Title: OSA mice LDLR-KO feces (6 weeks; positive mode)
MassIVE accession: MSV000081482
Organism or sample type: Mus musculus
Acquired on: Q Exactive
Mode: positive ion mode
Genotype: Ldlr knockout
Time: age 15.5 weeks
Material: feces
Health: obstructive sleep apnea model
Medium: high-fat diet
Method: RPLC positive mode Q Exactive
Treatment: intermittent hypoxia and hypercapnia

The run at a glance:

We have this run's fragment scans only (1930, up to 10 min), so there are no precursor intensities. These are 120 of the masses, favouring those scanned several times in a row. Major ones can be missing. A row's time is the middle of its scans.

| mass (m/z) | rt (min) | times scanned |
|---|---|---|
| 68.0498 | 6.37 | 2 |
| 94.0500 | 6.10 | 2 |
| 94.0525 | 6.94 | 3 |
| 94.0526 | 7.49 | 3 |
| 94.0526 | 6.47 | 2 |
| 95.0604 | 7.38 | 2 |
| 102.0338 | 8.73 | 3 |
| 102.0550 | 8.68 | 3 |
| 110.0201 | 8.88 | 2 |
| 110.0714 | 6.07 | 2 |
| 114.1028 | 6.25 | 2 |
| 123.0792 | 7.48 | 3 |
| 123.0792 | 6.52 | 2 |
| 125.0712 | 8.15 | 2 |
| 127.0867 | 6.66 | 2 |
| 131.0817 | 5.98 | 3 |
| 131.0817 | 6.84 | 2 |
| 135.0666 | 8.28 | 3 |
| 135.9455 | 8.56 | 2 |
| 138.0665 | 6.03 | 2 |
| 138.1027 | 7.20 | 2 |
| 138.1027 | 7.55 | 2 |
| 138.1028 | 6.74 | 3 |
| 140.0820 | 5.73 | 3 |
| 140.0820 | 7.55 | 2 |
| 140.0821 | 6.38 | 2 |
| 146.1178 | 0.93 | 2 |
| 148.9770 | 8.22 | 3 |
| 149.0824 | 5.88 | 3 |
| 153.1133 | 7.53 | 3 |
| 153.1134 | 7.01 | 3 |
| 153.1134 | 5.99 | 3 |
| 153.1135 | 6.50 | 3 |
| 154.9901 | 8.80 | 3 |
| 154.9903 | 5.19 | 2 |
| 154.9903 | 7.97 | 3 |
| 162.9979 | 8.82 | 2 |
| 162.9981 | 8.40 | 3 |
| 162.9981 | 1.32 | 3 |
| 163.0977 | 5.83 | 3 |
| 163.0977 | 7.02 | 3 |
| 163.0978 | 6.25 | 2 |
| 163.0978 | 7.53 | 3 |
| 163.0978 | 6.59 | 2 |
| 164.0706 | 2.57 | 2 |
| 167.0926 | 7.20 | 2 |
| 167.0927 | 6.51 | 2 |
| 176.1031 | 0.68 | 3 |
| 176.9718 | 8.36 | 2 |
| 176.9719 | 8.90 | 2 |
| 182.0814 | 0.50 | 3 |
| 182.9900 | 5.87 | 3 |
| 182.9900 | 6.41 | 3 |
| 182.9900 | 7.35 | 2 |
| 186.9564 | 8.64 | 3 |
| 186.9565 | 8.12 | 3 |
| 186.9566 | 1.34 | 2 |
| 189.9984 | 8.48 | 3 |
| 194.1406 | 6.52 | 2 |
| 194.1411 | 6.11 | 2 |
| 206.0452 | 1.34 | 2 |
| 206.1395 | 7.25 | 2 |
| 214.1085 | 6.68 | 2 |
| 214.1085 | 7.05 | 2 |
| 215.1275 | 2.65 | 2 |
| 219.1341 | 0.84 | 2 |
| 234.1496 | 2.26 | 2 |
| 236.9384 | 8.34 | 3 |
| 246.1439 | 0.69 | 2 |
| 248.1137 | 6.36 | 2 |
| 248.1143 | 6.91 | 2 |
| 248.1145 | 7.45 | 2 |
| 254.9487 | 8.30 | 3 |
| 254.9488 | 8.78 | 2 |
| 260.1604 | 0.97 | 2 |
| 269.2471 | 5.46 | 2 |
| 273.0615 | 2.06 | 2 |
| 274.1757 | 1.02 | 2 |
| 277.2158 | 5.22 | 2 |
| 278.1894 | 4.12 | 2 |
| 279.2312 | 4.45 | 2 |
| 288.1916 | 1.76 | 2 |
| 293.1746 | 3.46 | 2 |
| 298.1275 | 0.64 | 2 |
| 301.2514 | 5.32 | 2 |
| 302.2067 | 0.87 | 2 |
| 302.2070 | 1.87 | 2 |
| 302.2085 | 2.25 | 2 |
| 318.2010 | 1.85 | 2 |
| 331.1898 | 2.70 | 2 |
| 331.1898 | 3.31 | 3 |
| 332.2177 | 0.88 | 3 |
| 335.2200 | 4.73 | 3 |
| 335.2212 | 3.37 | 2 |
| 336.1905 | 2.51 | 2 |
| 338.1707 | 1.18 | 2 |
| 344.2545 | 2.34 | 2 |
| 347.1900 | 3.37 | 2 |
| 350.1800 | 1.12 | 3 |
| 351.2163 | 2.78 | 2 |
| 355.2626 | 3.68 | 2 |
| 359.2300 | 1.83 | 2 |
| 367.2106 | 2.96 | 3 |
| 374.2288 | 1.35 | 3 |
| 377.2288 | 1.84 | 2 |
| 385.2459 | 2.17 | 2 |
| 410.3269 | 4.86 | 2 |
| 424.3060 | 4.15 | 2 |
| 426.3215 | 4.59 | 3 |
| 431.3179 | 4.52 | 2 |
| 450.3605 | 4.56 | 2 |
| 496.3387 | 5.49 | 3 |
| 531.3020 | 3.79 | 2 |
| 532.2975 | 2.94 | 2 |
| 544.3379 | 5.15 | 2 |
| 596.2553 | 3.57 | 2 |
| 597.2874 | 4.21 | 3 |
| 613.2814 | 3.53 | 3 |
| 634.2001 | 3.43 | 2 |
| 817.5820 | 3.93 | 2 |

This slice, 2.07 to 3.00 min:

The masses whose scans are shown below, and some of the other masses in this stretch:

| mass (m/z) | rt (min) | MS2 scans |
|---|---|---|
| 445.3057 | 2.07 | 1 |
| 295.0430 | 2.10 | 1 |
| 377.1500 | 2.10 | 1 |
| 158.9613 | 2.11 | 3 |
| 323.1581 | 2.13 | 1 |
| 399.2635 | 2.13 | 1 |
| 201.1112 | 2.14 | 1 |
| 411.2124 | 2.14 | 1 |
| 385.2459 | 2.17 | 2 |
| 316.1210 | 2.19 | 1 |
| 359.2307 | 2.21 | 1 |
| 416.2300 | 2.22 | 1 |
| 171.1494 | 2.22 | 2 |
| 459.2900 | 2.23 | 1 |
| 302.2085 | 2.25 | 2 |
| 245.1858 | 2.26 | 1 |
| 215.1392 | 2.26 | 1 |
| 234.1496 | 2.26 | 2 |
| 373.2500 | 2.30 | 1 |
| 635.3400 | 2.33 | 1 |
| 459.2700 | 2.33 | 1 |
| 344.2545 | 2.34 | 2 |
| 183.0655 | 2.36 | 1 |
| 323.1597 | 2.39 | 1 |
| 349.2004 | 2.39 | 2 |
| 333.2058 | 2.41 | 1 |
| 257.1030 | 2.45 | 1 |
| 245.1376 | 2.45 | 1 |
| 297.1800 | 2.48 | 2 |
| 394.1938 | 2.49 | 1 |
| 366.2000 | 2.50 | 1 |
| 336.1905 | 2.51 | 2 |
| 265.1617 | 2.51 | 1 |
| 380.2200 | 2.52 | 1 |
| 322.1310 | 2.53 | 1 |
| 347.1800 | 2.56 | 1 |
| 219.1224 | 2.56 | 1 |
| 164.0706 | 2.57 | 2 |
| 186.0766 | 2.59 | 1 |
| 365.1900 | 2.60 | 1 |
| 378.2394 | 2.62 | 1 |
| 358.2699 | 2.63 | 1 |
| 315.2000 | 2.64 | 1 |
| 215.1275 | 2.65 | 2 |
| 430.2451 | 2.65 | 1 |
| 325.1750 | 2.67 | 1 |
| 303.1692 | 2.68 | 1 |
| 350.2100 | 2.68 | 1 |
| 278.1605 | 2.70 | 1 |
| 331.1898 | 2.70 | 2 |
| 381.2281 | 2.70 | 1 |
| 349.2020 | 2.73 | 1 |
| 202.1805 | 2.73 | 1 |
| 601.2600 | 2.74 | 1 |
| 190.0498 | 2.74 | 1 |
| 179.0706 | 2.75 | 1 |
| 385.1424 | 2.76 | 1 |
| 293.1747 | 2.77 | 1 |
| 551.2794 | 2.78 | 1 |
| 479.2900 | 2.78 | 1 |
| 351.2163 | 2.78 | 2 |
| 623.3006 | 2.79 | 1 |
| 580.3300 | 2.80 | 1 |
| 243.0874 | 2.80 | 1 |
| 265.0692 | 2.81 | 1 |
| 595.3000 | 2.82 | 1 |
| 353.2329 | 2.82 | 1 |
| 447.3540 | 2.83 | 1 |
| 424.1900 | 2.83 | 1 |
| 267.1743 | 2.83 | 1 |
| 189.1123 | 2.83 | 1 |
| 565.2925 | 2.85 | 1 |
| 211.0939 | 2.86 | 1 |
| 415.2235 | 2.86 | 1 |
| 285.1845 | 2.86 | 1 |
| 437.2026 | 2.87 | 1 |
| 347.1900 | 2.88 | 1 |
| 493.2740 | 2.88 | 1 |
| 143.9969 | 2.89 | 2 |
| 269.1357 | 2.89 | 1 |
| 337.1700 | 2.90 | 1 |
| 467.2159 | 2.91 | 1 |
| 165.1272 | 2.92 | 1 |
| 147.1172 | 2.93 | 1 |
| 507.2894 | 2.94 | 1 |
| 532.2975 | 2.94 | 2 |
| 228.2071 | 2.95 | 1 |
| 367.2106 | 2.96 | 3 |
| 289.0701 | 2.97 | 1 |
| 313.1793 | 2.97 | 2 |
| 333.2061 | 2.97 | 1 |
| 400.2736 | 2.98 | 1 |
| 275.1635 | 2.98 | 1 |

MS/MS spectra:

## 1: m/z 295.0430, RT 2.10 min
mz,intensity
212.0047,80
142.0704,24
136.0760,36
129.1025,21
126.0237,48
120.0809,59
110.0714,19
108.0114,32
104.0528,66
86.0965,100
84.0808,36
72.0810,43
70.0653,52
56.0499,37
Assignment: Best ion formula, uncertain: C12H8N4NaO4+. This ion alone may not settle the call. Some main peaks are unassigned, so the spectrum may be mixed.

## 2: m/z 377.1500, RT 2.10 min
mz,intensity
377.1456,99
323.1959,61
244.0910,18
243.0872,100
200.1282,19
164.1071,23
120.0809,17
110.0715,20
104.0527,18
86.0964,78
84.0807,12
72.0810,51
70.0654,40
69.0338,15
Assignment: By mass alone: 120.0809 C8H10N+, 86.0964 C5H12N+, 84.0807 C5H10N+, 72.0810 C4H10N+, 70.0654 C4H8N+.

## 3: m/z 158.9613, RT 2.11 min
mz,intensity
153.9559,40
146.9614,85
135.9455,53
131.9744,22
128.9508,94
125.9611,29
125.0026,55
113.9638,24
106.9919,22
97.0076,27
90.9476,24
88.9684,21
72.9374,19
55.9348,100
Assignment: Reads as salt cluster ion.

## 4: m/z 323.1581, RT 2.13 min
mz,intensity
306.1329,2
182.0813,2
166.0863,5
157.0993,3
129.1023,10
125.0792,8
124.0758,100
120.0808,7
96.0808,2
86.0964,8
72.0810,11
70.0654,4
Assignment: Best ion formula, uncertain: C16H23N2O5+. This scan alone may not settle the call.
Peak formulas, by exact mass:
m/z 166.0863 C9H12NO2+
m/z 129.1023 C6H13N2O+
m/z 124.0758 C7H10NO+
m/z 120.0808 C8H10N+
m/z 86.0964 C5H12N+
m/z 72.0810 C4H10N+
m/z 70.0654 C4H8N+

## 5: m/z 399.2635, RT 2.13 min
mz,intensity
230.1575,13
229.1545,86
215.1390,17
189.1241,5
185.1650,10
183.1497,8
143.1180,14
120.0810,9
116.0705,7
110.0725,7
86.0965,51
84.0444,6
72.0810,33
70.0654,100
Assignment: [M+H]+ of C19H34N4O5; a weak lead is CCC(C)C(NC(=O)C1CCCN1C(=O)C(NC(=O)C(C)N)C(C)C)C(=O)O or something close to it. Class: Polypeptides.
Peak formulas, by exact mass:
m/z 229.1545 C11H21N2O3+
m/z 215.1390 C10H19N2O3+
m/z 189.1241 C8H17N2O3+
m/z 185.1650 C10H21N2O+
m/z 183.1497 C10H19N2O+
m/z 143.1180 C7H15N2O+
m/z 120.0810 C8H10N+
m/z 116.0705 C5H10NO2+
m/z 86.0965 C5H12N+
m/z 84.0444 C4H6NO+
m/z 72.0810 C4H10N+
m/z 70.0654 C4H8N+
Structure candidates for C19H34N4O5 [M+H]+, most likely first:
CCC(C)C(NC(=O)C1CCCN1C(=O)C(NC(=O)C(C)N)C(C)C)C(=O)O: 0.12
CCC(C)C(NC(=O)C1CCCN1C(=O)C(C)NC(=O)C(N)C(C)C)C(=O)O (in silico): 0.04
none of these: 0.84

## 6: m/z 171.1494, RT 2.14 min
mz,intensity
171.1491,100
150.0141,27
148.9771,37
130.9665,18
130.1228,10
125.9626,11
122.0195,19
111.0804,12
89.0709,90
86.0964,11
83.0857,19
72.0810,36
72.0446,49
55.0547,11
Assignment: [M+H]+ of C9H18N2O; best candidate, uncertain: 3-Cyclohexyl-1,1-dimethylurea, CN(C)C(=O)NC1CCCCC1.
Peak formulas, by exact mass:
m/z 171.1491 precursor
m/z 130.1228 C7H16NO+ (loss of C2H3N)
m/z 111.0804 C7H11O+ (loss of C2H8N2)
m/z 89.0709 C3H9N2O+ (loss of C6H10)
m/z 86.0964 C5H12N+ (loss of C4H7NO)
m/z 83.0857 C6H11+ (loss of C3H8N2O)
m/z 72.0810 C4H10N+ (loss of C5H9NO)
m/z 72.0446 C3H6NO+ (loss of C6H13N)
m/z 55.0547 C4H7+
Structure candidates for C9H18N2O [M+H]+, most likely first:
3-Cyclohexyl-1,1-dimethylurea, CN(C)C(=O)NC1CCCCC1: 0.60
none of these: 0.40

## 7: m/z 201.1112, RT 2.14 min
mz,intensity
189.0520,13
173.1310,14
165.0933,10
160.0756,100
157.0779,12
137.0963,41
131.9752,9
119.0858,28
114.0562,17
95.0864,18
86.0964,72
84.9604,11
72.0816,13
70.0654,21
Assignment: Precursor loses CH2O2 + H2O to 137.0963. By mass alone: 95.0864 C7H11+, 72.0816 C4H10N+, 70.0654 C4H8N+.

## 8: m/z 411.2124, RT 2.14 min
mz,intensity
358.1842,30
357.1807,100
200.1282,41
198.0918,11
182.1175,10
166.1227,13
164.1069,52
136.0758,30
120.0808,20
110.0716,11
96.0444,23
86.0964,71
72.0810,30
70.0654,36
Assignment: Precursor loses 3 H2O to 357.1807. By mass alone: 120.0808 C8H10N+, 86.0964 C5H12N+, 72.0810 C4H10N+, 70.0654 C4H8N+. Tentative formulas, best first: C20H31N2O7+, score 0.17.

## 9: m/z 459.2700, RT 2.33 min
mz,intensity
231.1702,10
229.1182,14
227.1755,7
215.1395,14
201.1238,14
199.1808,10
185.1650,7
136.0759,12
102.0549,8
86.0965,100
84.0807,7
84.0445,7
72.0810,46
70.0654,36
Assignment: By mass alone: 102.0549 C4H8NO2+, 86.0965 C5H12N+, 84.0807 C5H10N+, 84.0445 C4H6NO+, 72.0810 C4H10N+, 70.0654 C4H8N+. Tentative formulas, best first: C22H39N2O8+, score 0.19.

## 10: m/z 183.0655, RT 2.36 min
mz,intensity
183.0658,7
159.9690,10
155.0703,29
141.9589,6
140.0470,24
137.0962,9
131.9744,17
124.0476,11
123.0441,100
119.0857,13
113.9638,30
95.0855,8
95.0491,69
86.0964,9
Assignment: [M+H]+ of C9H10O4, probably Syringaldehyde, COc1cc(C=O)cc(OC)c1O. Class: Phenols.
Peak formulas, by exact mass:
m/z 183.0658 precursor
m/z 155.0703 C8H11O3+ (loss of CO)
m/z 140.0470 C7H8O3+•
m/z 123.0441 C7H7O2+ (loss of C2H4O2)
m/z 95.0855 C7H11+ (loss of C2O4)
m/z 95.0491 C6H7O+ (loss of C3H4O3)
Structure candidates for C9H10O4 [M+H]+, most likely first:
Syringaldehyde, COc1cc(C=O)cc(OC)c1O: 0.77
none of these: 0.23

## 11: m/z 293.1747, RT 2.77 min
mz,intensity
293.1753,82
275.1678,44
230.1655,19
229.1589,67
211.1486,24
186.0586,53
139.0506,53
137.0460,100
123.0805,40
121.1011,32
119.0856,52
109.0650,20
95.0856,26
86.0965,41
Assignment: Precursor loses CH2O2 + H2O to 229.1589. By mass alone: 121.1011 C9H13+, 119.0856 C9H11+, 95.0856 C7H11+, 86.0965 C5H12N+.

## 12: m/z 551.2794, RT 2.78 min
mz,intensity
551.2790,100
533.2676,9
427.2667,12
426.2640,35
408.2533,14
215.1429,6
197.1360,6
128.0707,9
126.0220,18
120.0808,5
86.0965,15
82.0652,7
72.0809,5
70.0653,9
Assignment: Precursor loses H2O to 533.2676. By mass alone: 120.0808 C8H10N+, 86.0965 C5H12N+, 82.0652 C5H8N+, 72.0809 C4H10N+, 70.0653 C4H8N+. Tentative formulas, best first: C28H43N2O7S+, score 0.24.

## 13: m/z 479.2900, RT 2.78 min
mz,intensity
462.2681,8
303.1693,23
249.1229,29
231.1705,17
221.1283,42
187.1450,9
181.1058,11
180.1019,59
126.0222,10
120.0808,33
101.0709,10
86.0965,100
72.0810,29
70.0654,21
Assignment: C24H39N4O6+; most likely C24H38N4O6 as [M+H]+. No structure assigned.
Peak formulas, by exact mass:
m/z 303.1693 C17H23N2O3+
m/z 249.1229 C13H17N2O3+
m/z 231.1705 C11H23N2O3+
m/z 221.1283 C12H17N2O2+
m/z 187.1450 C9H19N2O2+
m/z 180.1019 C10H14NO2+
m/z 120.0808 C8H10N+
m/z 101.0709 C4H9N2O+
m/z 86.0965 C5H12N+
m/z 72.0810 C4H10N+
m/z 70.0654 C4H8N+

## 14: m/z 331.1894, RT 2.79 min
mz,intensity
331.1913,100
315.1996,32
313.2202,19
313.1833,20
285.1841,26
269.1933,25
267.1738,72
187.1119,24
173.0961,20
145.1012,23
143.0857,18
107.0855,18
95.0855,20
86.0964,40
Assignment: Precursor loses CH2O2 to 285.1841, CH2O2 + H2O to 267.1738. By mass alone: 145.1012 C11H13+, 143.0857 C11H11+, 107.0855 C8H11+, 95.0855 C7H11+, 86.0964 C5H12N+.

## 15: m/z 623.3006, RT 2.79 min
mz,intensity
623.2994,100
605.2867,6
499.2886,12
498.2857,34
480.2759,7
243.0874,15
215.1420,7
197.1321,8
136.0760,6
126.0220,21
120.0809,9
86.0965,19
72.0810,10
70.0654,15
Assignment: By mass alone: 120.0809 C8H10N+, 86.0965 C5H12N+, 72.0810 C4H10N+, 70.0654 C4H8N+.

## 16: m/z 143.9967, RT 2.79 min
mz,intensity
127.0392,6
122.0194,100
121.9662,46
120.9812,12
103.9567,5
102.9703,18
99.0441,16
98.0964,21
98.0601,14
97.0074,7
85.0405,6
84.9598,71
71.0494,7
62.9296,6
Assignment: Unassigned.

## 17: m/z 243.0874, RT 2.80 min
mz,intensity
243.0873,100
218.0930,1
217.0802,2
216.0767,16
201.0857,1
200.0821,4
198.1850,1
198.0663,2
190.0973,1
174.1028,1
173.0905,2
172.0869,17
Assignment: [M+H]+ of lumichrome (C12H10N4O2); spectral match. c12nc3cc(C)c(C)cc3nc1c(=O)[nH]c(=O)[nH]2. Compound class: Organoheterocyclic compounds > Pteridines and derivatives.
Peak formulas, by exact mass:
m/z 243.0873 precursor
m/z 216.0767 C11H10N3O2+ (loss of HCN)
m/z 200.0821 C11H10N3O+ (loss of HNCO)
m/z 198.0663 C11H8N3O+ (loss of CH3NO)
m/z 172.0869 C10H10N3+ (loss of C2HNO2)

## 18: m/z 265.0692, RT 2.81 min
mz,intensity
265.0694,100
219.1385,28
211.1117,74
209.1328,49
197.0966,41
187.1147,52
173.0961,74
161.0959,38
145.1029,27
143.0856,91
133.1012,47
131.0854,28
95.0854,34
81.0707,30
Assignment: Elutes with scan 17, and the two masses fit one molecule, C12H10N4O2, as [M+H]+ there and [M+Na]+ here. So this ion is probably C12H10N4NaO2+.

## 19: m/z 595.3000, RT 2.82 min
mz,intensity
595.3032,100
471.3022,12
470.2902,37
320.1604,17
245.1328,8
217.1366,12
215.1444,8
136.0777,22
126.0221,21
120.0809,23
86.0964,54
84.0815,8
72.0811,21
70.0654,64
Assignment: By mass alone: 120.0809 C8H10N+, 86.0964 C5H12N+, 84.0815 C5H10N+, 72.0811 C4H10N+, 70.0654 C4H8N+.

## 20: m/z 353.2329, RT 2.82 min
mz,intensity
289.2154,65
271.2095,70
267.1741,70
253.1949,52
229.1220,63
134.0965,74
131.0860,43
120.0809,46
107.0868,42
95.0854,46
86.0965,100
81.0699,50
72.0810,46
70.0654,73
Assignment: By mass alone: 134.0965 C9H12N+, 131.0860 C10H11+, 120.0809 C8H10N+, 107.0868 C8H11+, 95.0854 C7H11+, 86.0965 C5H12N+, 81.0699 C6H9+, 72.0810 C4H10N+, 70.0654 C4H8N+. Tentative formulas, best first: C21H29N4O+, score 0.15.

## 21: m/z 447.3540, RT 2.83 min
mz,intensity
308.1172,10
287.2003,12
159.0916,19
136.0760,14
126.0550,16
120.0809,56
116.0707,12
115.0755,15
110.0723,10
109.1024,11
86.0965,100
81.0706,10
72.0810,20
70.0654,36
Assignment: By mass alone: 159.0916 C10H11N2+, 120.0809 C8H10N+, 116.0707 C5H10NO2+, 86.0965 C5H12N+, 81.0706 C6H9+, 72.0810 C4H10N+, 70.0654 C4H8N+.

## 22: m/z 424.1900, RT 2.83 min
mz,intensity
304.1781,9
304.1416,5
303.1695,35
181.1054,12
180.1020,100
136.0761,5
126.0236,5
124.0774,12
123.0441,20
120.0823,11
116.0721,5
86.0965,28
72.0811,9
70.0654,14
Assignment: By mass alone: 86.0965 C5H12N+, 72.0811 C4H10N+, 70.0654 C4H8N+.

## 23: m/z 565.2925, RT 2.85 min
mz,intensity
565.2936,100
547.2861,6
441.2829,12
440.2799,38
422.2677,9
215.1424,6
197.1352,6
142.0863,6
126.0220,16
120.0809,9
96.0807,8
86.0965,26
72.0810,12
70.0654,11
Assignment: By mass alone: 120.0809 C8H10N+, 96.0807 C6H10N+, 86.0965 C5H12N+, 72.0810 C4H10N+, 70.0654 C4H8N+.

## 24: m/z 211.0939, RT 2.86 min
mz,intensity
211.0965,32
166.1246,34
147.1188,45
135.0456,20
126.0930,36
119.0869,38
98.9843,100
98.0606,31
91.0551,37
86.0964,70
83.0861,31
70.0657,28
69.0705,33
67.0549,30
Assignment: By mass alone: 83.0861 C6H11+, 69.0705 C5H9+, 67.0549 C5H7+.

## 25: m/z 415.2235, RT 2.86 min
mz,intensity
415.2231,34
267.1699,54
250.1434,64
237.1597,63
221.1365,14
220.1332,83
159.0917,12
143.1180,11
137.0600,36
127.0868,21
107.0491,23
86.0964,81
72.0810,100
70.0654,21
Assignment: C23H31N2O5+; most likely C23H30N2O5 as [M+H]+. No structure assigned. This scan alone may not settle the call.
Peak formulas, by exact mass:
m/z 415.2231 precursor
m/z 267.1699 C14H23N2O3+
m/z 250.1434 C14H20NO3+
m/z 237.1597 C13H21N2O2+
m/z 220.1332 C13H18NO2+
m/z 159.0917 C10H11N2+
m/z 143.1180 C7H15N2O+
m/z 137.0600 C8H9O2+
m/z 127.0868 C6H11N2O+
m/z 107.0491 C7H7O+
m/z 86.0964 C5H12N+
m/z 72.0810 C4H10N+
m/z 70.0654 C4H8N+
Structure candidates for C23H30N2O5 [M+H]+, most likely first:
COc1cc(CCC(=O)NCCCCNC(=O)CCc2ccc(O)cc2)ccc1O (in silico): 0.14
none of these: 0.86

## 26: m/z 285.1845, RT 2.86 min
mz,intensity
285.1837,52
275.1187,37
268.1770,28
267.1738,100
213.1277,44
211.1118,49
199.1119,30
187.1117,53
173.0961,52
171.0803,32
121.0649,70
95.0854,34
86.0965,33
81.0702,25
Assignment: Precursor loses H2O to 267.1738. By mass alone: 95.0854 C7H11+, 86.0965 C5H12N+, 81.0702 C6H9+.

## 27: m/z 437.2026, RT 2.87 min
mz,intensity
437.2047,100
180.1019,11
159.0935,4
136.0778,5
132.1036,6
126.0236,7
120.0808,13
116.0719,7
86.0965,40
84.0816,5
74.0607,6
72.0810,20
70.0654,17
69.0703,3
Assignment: Comes out with scan 25, and together they fit one molecule, C23H30N2O5, as [M+H]+ there and [M+Na]+ here. The ion is then C23H30N2NaO5+.
Peak formulas, by exact mass:
m/z 437.2047 precursor
m/z 180.1019 C10H14NO2+
m/z 120.0808 C8H10N+
m/z 116.0719 C5H10NO2+
m/z 86.0965 C5H12N+
m/z 84.0816 C5H10N+
m/z 74.0607 C3H8NO+
m/z 72.0810 C4H10N+
m/z 70.0654 C4H8N+
m/z 69.0703 C5H9+

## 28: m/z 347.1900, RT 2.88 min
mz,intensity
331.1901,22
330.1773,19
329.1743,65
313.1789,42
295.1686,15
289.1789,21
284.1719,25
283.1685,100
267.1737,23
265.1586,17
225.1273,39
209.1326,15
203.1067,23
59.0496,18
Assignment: By mass alone: 59.0496 C3H7O+.

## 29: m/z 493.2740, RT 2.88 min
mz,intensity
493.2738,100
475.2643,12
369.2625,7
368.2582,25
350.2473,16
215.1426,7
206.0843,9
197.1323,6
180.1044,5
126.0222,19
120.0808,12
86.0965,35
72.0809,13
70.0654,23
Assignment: Precursor loses H2O to 475.2643. By mass alone: 120.0808 C8H10N+, 86.0965 C5H12N+, 72.0809 C4H10N+, 70.0654 C4H8N+. Tentative formulas, best first: C26H41N2O5S+, score 0.32.

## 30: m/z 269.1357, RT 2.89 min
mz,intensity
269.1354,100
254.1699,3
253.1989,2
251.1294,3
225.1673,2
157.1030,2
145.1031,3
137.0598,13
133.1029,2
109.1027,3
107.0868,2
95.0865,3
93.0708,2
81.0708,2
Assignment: By mass alone: 95.0865 C7H11+, 93.0708 C7H9+, 81.0708 C6H9+.

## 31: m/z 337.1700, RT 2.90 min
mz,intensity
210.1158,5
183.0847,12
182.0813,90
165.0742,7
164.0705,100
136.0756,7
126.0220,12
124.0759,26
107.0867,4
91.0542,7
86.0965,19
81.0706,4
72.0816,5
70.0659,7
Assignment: By mass alone: 91.0542 C7H7+, 86.0965 C5H12N+, 72.0816 C4H10N+, 70.0659 C4H8N+.

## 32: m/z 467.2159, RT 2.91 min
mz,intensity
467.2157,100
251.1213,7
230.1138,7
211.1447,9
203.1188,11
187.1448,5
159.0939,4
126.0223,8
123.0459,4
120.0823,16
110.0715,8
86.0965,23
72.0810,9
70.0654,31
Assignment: [M+Na]+ of C24H32N2O6; best candidate, uncertain: JBIR-94, COc1cc(CCC(=O)NCCCCNC(=O)CCc2ccc(O)c(OC)c2)ccc1O. This ion alone may not settle the call.
Peak formulas, by exact mass:
m/z 467.2157 precursor
m/z 230.1138 C12H17NNaO2+
m/z 203.1188 C12H15N2O+
m/z 86.0965 C5H12N+
m/z 72.0810 C4H10N+
m/z 70.0654 C4H8N+

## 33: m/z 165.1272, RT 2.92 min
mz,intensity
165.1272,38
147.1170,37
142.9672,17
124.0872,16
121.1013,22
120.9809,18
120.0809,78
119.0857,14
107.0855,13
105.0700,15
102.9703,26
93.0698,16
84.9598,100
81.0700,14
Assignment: Precursor loses H2O to 147.1170, C2H6O to 119.0857. By mass alone: 147.1170 C11H15+, 121.1013 C9H13+, 120.0809 C8H10N+, 119.0857 C9H11+, 107.0855 C8H11+, 105.0700 C8H9+, 93.0698 C7H9+, 81.0700 C6H9+.

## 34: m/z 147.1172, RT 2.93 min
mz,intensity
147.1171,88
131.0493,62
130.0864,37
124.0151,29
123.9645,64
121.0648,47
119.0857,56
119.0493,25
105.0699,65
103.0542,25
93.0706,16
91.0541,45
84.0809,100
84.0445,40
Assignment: Precursor loses C2H4 to 119.0857, C3H6 to 105.0699, C4H8 to 91.0541. By mass alone: 119.0857 C9H11+, 105.0699 C8H9+, 103.0542 C8H7+, 93.0706 C7H9+, 91.0541 C7H7+.

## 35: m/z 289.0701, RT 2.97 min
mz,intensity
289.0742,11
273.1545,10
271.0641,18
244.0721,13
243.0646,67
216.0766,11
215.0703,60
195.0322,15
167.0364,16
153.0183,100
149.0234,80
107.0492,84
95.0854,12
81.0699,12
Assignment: Precursor loses CH2O2 to 243.0646, C2H2O3 to 215.0703. By mass alone: 95.0854 C7H11+, 81.0699 C6H9+. Tentative formulas, best first: C10H14ClN4O4+, score 0.08.

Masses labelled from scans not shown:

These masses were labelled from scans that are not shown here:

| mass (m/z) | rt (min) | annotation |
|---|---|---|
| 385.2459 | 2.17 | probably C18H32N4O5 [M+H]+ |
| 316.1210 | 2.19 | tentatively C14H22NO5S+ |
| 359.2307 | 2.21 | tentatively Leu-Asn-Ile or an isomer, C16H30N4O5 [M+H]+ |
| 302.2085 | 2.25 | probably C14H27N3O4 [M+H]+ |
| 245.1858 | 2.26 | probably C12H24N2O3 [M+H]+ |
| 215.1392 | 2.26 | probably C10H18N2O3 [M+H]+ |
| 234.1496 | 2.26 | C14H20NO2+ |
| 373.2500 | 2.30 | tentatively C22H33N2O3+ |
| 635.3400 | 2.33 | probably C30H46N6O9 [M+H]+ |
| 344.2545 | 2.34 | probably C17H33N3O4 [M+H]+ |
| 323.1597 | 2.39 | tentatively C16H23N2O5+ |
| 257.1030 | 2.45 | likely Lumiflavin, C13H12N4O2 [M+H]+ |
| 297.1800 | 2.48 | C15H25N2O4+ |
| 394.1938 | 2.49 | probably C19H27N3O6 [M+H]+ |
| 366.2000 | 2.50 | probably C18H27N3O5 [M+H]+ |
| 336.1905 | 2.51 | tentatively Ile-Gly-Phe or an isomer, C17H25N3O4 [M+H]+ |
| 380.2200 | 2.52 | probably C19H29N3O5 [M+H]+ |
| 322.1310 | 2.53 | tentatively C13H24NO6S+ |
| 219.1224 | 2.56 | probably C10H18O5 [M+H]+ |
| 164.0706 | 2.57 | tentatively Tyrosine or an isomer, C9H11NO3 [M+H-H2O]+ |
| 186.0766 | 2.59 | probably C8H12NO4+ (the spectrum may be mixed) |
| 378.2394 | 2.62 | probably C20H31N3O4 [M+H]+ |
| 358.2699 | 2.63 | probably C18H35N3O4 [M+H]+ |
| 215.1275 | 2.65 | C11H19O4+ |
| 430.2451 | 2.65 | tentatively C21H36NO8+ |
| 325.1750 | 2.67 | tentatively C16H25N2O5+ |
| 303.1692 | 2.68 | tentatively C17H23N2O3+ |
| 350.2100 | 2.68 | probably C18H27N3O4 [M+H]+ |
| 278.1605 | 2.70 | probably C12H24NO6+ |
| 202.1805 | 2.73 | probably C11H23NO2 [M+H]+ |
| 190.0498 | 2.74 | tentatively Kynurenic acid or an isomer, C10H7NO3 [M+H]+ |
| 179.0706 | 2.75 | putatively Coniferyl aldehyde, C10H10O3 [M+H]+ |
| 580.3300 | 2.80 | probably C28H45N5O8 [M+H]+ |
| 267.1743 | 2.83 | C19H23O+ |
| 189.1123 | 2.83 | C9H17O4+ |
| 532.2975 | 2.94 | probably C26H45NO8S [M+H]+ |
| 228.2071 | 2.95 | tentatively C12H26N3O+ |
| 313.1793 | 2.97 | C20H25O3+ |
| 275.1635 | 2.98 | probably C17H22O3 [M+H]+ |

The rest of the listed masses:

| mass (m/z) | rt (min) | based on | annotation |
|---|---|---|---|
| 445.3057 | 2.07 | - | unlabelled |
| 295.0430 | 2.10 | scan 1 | tentatively C12H8N4NaO4+ (the spectrum may be mixed) |
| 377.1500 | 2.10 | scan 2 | unlabelled |
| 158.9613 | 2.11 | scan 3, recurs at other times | probably a salt cluster ion (perhaps background, or a peak's tail) |
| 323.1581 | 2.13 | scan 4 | tentatively C16H23N2O5+ |
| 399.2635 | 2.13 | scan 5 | tentatively CCC(C)C(NC(=O)C1CCCN1C(=O)C(NC(=O)C(C)N)C(C)C)C(=O)O or an isomer, C19H34N4O5 [M+H]+ |
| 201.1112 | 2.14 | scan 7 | unlabelled |
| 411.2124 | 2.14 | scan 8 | unlabelled |
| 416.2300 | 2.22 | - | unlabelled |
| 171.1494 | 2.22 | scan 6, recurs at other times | tentatively 3-Cyclohexyl-1,1-dimethylurea, C9H18N2O [M+H]+ (perhaps background, or a peak's tail) |
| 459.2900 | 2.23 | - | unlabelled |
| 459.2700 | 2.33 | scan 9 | unlabelled |
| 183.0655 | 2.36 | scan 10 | likely Syringaldehyde, C9H10O4 [M+H]+ |
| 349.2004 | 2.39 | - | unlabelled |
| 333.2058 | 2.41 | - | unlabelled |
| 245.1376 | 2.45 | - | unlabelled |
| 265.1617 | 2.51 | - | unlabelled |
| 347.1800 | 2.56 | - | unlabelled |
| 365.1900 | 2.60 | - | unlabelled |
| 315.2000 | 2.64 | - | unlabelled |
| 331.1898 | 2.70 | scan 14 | unlabelled |
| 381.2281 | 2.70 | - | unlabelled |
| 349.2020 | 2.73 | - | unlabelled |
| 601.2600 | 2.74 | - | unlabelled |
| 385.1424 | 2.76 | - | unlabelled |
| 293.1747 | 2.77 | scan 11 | unlabelled |
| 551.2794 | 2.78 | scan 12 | unlabelled |
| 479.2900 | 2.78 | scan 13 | probably C24H38N4O6 [M+H]+ |
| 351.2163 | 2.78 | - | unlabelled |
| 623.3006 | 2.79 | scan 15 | unlabelled |
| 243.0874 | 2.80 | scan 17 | putatively lumichrome, C12H10N4O2 [M+H]+ |
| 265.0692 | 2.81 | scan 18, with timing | probably [M+Na]+ of the molecule that gives 243.0874 (putatively lumichrome) |
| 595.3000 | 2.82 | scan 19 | unlabelled |
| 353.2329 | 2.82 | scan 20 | unlabelled |
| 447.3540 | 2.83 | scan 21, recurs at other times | unlabelled (perhaps background, or a peak's tail) |
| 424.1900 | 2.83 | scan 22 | unlabelled |
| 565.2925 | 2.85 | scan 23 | unlabelled |
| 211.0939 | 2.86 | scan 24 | unlabelled |
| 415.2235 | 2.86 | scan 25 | probably C23H30N2O5 [M+H]+ |
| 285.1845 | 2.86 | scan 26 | unlabelled |
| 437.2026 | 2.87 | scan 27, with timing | probably [M+Na]+ of the molecule that gives 415.2235 (C23H30N2O5) |
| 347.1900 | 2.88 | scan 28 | unlabelled |
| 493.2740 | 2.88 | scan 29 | unlabelled |
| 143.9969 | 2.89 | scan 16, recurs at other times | unlabelled (perhaps background, or a peak's tail) |
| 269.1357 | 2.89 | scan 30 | unlabelled |
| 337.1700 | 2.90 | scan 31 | unlabelled |
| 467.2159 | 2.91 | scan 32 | tentatively JBIR-94, C24H32N2O6 [M+Na]+ |
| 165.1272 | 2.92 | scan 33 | unlabelled |
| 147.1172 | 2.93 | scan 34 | unlabelled |
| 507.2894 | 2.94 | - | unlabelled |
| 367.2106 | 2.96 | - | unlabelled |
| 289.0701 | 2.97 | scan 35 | unlabelled |
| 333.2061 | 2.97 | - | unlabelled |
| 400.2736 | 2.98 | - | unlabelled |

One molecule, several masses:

- At 2.80 min, 2 masses probably come from one molecule, putatively lumichrome (C12H10N4O2): 243.0874 [M+H]+ and 265.0692 [M+Na]+.
- At 2.86 min, 2 masses probably come from one molecule, C23H30N2O5: 415.2235 [M+H]+ and 437.2026 [M+Na]+.